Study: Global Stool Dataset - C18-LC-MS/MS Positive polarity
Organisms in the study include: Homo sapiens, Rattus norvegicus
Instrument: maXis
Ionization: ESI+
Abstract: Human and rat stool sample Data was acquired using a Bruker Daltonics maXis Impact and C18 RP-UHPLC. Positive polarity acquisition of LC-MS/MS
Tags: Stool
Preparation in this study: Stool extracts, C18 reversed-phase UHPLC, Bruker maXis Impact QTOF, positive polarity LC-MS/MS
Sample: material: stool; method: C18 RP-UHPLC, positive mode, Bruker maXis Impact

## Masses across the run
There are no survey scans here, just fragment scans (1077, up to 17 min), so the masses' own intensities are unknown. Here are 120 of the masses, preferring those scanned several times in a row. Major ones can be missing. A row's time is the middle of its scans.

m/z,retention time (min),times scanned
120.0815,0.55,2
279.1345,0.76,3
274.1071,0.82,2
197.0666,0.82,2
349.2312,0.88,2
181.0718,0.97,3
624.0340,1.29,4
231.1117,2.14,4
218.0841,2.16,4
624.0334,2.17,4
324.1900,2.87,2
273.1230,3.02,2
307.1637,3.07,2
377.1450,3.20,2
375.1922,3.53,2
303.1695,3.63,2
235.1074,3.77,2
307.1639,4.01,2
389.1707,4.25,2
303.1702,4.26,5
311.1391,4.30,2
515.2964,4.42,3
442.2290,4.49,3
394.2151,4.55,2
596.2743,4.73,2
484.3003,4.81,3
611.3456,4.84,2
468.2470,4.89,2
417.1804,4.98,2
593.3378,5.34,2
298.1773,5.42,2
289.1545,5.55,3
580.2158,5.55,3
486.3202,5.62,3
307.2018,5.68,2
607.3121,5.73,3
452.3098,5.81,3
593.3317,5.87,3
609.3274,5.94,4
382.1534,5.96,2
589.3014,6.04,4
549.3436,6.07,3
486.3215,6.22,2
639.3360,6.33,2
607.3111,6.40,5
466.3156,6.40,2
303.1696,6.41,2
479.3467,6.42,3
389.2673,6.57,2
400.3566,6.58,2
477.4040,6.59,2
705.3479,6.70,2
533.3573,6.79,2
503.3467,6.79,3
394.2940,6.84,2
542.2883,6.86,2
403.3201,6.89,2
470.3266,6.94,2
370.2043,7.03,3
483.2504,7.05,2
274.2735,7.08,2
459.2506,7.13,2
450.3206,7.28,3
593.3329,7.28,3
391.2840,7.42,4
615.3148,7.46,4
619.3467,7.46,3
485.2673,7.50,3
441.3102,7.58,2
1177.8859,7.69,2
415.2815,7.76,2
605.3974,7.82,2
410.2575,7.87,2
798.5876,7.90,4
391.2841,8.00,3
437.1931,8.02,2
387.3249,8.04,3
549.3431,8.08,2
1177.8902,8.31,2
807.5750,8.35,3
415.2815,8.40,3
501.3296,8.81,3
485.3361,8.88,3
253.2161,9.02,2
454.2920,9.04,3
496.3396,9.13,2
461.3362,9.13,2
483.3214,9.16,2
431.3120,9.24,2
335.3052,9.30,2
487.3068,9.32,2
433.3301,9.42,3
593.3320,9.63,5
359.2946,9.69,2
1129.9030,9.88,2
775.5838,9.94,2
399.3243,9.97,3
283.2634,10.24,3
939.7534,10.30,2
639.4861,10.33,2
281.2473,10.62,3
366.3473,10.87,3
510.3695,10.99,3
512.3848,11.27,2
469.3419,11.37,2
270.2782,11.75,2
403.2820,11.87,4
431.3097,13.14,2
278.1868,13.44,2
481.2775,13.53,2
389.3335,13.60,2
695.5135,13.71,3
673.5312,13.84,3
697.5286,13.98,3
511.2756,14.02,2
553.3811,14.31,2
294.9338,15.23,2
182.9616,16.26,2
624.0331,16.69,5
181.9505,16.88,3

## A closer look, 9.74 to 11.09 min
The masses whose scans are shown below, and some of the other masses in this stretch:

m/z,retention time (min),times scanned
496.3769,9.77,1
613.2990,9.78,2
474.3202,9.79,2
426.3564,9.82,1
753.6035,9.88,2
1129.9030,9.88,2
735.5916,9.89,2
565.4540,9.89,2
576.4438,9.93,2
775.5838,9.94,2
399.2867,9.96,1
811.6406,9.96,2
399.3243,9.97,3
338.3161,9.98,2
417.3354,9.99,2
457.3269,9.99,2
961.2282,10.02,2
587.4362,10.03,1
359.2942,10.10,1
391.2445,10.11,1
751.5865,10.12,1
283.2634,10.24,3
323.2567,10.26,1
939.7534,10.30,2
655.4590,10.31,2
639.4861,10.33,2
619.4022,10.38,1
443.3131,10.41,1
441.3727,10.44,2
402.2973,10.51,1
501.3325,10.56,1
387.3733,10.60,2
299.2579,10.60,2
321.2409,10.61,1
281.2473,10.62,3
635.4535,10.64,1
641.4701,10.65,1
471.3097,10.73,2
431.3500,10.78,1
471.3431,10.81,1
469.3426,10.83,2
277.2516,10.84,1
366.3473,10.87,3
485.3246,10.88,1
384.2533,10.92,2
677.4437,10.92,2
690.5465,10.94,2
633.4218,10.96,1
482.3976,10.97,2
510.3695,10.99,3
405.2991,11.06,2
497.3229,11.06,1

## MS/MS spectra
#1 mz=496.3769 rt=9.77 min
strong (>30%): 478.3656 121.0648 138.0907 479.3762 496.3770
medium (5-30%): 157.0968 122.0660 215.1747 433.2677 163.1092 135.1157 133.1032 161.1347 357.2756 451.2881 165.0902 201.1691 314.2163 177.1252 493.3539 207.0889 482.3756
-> Ion formula probably C32H50NO3+.

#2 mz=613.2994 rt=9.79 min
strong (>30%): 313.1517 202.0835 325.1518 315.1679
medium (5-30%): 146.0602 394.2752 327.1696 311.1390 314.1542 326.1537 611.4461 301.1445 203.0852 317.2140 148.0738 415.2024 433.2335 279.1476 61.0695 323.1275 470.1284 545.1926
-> Ion formula probably C33H42N4NaO6+. This scan alone may not settle the call. Confidence 0.70.
Peaks:
- m/z 470.1284 C24H21N3NaO6+
- m/z 394.2752 C26H36NO2+
- m/z 317.2140 C12H30N4NaO4+
- m/z 313.1517 C16H22N2NaO3+
- m/z 301.1445 C19H17N4+
- m/z 202.0835 C10H13NNaO2+
- m/z 146.0602 C9H8NO+

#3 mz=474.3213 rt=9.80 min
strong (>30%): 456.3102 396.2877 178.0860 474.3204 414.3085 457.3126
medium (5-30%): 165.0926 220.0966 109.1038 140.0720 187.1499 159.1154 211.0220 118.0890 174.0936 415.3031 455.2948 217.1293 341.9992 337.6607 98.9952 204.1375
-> Ion formula probably C28H44NO5+.

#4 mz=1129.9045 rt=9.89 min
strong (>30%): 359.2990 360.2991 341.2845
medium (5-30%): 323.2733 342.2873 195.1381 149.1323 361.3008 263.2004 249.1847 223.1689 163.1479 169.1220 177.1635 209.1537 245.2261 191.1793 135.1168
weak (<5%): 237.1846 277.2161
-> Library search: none. Formula: undetermined. Fragments with one fitting formula: 163.1479 C12H19+, 149.1323 C11H17+, 135.1168 C10H15+.

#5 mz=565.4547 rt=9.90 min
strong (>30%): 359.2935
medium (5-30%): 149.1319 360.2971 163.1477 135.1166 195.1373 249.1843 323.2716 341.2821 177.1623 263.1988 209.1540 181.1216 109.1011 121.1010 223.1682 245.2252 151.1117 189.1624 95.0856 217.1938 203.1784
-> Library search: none. Formula candidates: C33H61N2O5+ 0.16. Fragments with one fitting formula: 163.1477 C12H19+, 151.1117 C10H15O+, 149.1319 C11H17+, 135.1166 C10H15+, 121.1010 C9H13+, 109.1011 C8H13+, 95.0856 C7H11+.

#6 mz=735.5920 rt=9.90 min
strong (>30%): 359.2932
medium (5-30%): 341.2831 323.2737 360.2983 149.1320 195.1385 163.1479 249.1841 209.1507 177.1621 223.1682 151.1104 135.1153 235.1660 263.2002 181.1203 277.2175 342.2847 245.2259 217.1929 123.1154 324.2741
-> [M+H]+ of C48H78O5; a weak lead is CC(CCC(=O)OC1CCC2(C)C(CCC3C2CCC2(C)C(C(C)CCC(=O)O)CCC32)C1)C1CCC2C3CCC4CC(O)CCC4(C)C3CCC12C or something close to it. Confidence 0.51. Likely class: Steroids and steroid derivatives.
Possible structures for C48H78O5 [M+H]+ (probability):
- CC(CCC(=O)OC1CCC2(C)C(CCC3C2CCC2(C)C(C(C)CCC(=O)O)CCC32)C1)C1CCC2C3CCC4CC(O)CCC4(C)C3CCC12C, p=25%
- CC(CCC(=O)OC(=O)CCC(C)C1CCC2C3CCC4CC(O)CCC4(C)C3CCC12C)C1CCC2C3CCC4CC(O)CCC4(C)C3CCC12C, p=4%
- other, p=71%
Peaks:
- m/z 359.2932 C24H39O2+
- m/z 341.2831 C24H37O+
- m/z 323.2737 C24H35+
- m/z 263.2002 C17H27O2+
- m/z 249.1841 C16H25O2+
- m/z 245.2259 C18H29+
- m/z 223.1682 C14H23O2+
- m/z 195.1385 C12H19O2+
- m/z 163.1479 C12H19+
- m/z 151.1104 C10H15O+
- m/z 149.1320 C11H17+

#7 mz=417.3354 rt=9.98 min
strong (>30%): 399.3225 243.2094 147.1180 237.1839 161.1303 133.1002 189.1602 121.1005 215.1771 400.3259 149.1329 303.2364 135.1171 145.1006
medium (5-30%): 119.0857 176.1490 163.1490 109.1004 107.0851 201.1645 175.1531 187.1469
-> The ion is C27H45O3+.

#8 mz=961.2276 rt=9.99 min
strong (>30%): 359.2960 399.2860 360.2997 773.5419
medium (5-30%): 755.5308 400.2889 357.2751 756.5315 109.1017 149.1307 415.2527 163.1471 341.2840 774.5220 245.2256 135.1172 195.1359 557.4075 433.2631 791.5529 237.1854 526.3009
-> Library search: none. Formula: undetermined. Fragments with one fitting formula: 163.1471 C12H19+, 135.1172 C10H15+, 109.1017 C8H13+.

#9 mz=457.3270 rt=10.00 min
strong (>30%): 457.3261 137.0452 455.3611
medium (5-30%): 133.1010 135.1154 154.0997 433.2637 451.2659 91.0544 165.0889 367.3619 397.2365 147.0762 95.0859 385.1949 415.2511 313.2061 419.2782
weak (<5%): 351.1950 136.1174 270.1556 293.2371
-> Ion formula probably C27H46NaO4+. This ion alone may not settle the call. Some main peaks are unassigned, so the spectrum may be mixed.

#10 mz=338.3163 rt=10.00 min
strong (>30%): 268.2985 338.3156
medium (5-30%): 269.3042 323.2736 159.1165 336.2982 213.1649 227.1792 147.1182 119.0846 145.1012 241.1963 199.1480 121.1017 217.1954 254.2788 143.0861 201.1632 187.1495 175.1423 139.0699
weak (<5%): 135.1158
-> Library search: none. Formula candidates: C20H40N3O+ 0.18. Fragments with one fitting formula: 121.1017 C9H13+, 119.0846 C9H11+.

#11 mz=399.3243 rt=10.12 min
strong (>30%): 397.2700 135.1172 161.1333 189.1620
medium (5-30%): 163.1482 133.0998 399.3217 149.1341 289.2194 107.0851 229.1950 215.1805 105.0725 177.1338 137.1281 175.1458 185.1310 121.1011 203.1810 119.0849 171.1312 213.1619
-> The ion is C27H43O2+.

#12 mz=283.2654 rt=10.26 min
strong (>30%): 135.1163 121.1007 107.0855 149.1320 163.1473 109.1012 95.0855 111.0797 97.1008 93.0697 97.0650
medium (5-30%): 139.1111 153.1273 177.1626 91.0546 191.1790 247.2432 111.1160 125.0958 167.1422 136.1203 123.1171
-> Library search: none. Formula: undetermined. Losses from the precursor: 2 H2O to 247.2432. Fragments with one fitting formula: 123.1171 C9H15+.

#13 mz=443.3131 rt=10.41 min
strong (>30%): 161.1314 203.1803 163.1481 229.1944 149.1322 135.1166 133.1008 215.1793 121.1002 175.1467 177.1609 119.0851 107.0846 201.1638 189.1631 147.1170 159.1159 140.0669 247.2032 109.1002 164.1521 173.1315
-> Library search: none. Formula: undetermined. Fragments with one fitting formula: 173.1315 C13H17+, 163.1481 C12H19+, 161.1314 C12H17+, 159.1159 C12H15+, 149.1322 C11H17+, 147.1170 C11H15+, 135.1166 C10H15+, 133.1008 C10H13+, 121.1002 C9H13+, 119.0851 C9H11+, 109.1002 C8H13+, 107.0846 C8H11+.

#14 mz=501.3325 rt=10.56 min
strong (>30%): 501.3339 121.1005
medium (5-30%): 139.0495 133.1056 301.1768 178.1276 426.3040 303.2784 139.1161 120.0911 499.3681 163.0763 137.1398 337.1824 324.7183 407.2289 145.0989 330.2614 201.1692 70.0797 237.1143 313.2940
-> Ion formula probably C29H45N2O5+.

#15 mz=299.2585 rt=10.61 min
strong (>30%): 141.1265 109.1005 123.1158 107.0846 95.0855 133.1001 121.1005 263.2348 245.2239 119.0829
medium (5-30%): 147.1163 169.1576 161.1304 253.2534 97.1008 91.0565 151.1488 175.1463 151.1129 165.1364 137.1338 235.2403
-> [M+H]+ of C18H34O3; best candidate, uncertain: 10-Oxooctadecanoic acid, CCCCCCCCC(=O)CCCCCCCCC(=O)O. Confidence 0.61.
Possible structures for C18H34O3 [M+H]+ (probability):
- 10-Oxooctadecanoic acid, CCCCCCCCC(=O)CCCCCCCCC(=O)O, p=61%
- FA 18:1+1O, CCCCCCCCC1OC1CCCCCCCC(=O)O, p=4%
- other, p=35%
Peaks:
- m/z 263.2348 C18H31O+ loss of 2 H2O
- m/z 253.2534 C17H33O+ loss of CH2O2
- m/z 235.2403 C17H31+ loss of CH2O2 + H2O
- m/z 169.1576 C11H21O+
- m/z 147.1163 C11H15+
- m/z 141.1265 C9H17O+
- m/z 133.1001 C10H13+
- m/z 123.1158 C9H15+
- m/z 121.1005 C9H13+
- m/z 109.1005 C8H13+
- m/z 107.0846 C8H11+
- m/z 97.1008 C7H13+
- m/z 95.0855 C7H11+

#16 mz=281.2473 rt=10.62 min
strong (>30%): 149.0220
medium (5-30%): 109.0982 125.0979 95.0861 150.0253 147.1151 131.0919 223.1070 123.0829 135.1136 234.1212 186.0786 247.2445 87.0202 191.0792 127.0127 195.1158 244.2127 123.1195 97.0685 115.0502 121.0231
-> Ion formula probably C18H33O2+. Some main peaks are unassigned, so the spectrum may be mixed.

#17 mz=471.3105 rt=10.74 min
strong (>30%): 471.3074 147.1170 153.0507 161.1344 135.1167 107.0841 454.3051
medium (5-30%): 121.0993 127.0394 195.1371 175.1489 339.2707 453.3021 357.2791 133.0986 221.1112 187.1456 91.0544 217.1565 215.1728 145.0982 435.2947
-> Ion formula probably C29H43O5+. Some main peaks are unassigned, so the spectrum may be mixed.

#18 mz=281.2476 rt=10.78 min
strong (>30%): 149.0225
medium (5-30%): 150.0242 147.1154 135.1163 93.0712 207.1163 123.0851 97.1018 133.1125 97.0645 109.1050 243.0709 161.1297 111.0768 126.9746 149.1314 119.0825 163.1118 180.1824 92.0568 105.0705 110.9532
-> Ion formula probably C18H33O2+. Some main peaks are unassigned, so the spectrum may be mixed.

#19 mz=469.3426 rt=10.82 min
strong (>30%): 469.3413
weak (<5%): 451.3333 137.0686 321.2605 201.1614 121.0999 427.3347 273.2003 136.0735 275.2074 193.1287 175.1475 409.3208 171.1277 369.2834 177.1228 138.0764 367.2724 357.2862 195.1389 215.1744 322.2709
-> Ion formula probably C29H45N2O3+. This scan alone may not settle the call.

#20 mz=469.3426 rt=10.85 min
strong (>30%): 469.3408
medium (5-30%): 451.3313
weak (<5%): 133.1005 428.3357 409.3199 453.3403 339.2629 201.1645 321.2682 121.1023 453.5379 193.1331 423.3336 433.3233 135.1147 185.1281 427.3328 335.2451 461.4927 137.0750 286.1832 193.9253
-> Ion formula probably C29H45N2O3+.

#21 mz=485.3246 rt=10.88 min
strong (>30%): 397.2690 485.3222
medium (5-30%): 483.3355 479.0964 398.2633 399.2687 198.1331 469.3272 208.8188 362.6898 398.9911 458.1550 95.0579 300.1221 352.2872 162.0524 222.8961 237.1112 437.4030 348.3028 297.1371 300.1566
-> Ion formula probably C28H46NaO5+. This ion alone may not settle the call.

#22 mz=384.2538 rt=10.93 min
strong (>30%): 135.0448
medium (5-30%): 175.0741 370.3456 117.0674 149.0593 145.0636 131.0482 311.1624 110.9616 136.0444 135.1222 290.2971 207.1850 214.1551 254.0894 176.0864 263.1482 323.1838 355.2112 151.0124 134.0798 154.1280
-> The ion is C24H34NO3+.

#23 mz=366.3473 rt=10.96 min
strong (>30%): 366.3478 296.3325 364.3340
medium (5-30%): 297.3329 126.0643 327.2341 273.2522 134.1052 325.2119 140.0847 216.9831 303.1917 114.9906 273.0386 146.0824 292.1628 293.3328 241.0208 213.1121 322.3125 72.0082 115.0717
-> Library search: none. Formula: undetermined. Fragments with one fitting formula: 72.0082 C2H2NO2+.

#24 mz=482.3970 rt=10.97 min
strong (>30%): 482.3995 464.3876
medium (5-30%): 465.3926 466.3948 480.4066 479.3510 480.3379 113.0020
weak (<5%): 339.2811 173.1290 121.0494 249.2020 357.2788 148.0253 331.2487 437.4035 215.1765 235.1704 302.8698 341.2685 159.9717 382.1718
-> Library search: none. Formula candidates: C32H52NO2+ 0.70. If right, neutral C32H51NO2, [M+H]+. Assuming C32H52NO2+: fragment formulas: 464.3876 C32H50NO+, 357.2788 C24H37O2+. Losses from the precursor: H2O to 464.3876.

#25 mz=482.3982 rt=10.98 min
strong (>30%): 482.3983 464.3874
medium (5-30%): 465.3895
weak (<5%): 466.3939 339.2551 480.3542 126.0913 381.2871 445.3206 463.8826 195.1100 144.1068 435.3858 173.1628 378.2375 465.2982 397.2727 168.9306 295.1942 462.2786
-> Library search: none. Formula: undetermined. Losses from the precursor: H2O to 464.3874. Fragments with one fitting formula: 126.0913 C7H12NO+.

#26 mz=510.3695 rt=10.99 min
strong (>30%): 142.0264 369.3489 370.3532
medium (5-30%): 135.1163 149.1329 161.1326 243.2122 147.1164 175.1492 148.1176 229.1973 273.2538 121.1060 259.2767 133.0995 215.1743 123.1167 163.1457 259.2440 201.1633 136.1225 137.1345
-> Ion formula probably C29H53NO4P+. Confidence 0.71. Likely class: Steroids and steroid derivatives. This scan alone may not settle the call.
Possible structures for C29H52NO4P [M+H]+ (probability):
- CC(C)CCCC(C)C1CCC2C3CC=C4CC(OP(=O)(O)OCCN)CCC4(C)C3CCC12C, p=14%
- other, p=86%
Peaks:
- m/z 369.3489 C27H45+
- m/z 201.1633 C15H21+
- m/z 161.1326 C12H17+
- m/z 149.1329 C11H17+
- m/z 147.1164 C11H15+
- m/z 142.0264 C2H9NO4P+
- m/z 135.1163 C10H15+
- m/z 123.1167 C9H15+

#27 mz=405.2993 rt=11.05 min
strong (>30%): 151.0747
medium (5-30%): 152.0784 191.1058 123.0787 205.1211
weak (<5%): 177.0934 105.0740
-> Ion formula probably C25H41O4+. This scan alone may not settle the call. Confidence 0.84.
Possible structures for C25H40O4 [M+H]+ (probability):
- 11'-Carboxy-gamma-chromanol, Cc1c(O)cc2c(c1C)OC(C)(CCCC(C)CCCC(C)CCC(=O)O)CC2, p=15%
- other, p=85%
Peaks:
- m/z 205.1211 C13H17O2+
- m/z 191.1058 C12H15O2+
- m/z 151.0747 C9H11O2+

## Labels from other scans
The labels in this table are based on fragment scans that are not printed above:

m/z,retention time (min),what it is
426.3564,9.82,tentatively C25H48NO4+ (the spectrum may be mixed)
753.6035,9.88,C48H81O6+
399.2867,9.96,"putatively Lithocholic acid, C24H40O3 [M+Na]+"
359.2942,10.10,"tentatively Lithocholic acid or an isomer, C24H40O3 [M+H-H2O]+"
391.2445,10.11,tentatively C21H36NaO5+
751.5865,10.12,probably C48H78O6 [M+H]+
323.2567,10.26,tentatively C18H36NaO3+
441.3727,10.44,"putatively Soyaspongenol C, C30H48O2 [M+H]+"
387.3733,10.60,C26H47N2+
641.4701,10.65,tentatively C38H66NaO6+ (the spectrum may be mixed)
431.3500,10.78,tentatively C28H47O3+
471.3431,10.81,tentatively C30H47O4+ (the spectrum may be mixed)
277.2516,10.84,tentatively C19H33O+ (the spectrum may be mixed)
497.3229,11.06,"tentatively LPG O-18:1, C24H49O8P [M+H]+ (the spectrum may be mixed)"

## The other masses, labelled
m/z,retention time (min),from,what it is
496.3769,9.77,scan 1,tentatively C32H50NO3+
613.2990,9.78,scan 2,tentatively C33H42N4NaO6+
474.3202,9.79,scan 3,tentatively C28H44NO5+
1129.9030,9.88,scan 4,unlabelled
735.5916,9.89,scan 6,"tentatively CC(CCC(=O)OC1CCC2(C)C(CCC3C2CCC2(C)C(C(C)CCC(=O)O)CCC32)C1)C1CCC2C3CCC4CC(O)CCC4(C)C3CCC12C or an isomer, C48H78O5 [M+H]+"
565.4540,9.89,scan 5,unlabelled
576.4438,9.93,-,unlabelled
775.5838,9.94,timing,probably [2M+Na]+ of the molecule that gives 399.2867 (putatively Lithocholic acid)
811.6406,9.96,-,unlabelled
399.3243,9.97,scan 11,probably C27H43O2+
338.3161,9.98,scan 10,unlabelled
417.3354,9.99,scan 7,probably C27H45O3+
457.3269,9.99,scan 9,tentatively C27H46NaO4+ (the spectrum may be mixed)
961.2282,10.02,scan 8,unlabelled
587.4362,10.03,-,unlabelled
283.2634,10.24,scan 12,unlabelled
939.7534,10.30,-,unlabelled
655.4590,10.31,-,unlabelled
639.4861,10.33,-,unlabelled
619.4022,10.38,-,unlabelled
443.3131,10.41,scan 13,unlabelled
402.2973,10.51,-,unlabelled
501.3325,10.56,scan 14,tentatively C29H45N2O5+
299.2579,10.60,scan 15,"tentatively 10-Oxooctadecanoic acid, C18H34O3 [M+H]+"
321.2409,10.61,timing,probably [M+Na]+ of the molecule that gives 299.2579 (tentatively 10-Oxooctadecanoic acid)
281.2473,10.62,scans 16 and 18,tentatively C18H33O2+ (the spectrum may be mixed)
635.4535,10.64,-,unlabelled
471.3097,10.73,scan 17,tentatively C29H43O5+ (the spectrum may be mixed)
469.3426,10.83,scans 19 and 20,tentatively C29H45N2O3+
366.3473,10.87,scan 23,unlabelled
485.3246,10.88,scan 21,tentatively C28H46NaO5+
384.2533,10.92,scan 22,probably C24H34NO3+
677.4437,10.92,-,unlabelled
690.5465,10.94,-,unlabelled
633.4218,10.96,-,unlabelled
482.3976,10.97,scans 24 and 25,unlabelled
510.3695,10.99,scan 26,tentatively C29H53NO4P+
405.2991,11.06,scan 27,tentatively C25H41O4+

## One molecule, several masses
- At 9.96 min, 2 masses probably come from one molecule, putatively Lithocholic acid (C24H40O3): 399.2867 [M+Na]+ and 775.5838 [2M+Na]+.
- At 10.60 min, 2 masses probably come from one molecule, tentatively 10-Oxooctadecanoic acid (C18H34O3): 299.2579 [M+H]+ and 321.2409 [M+Na]+.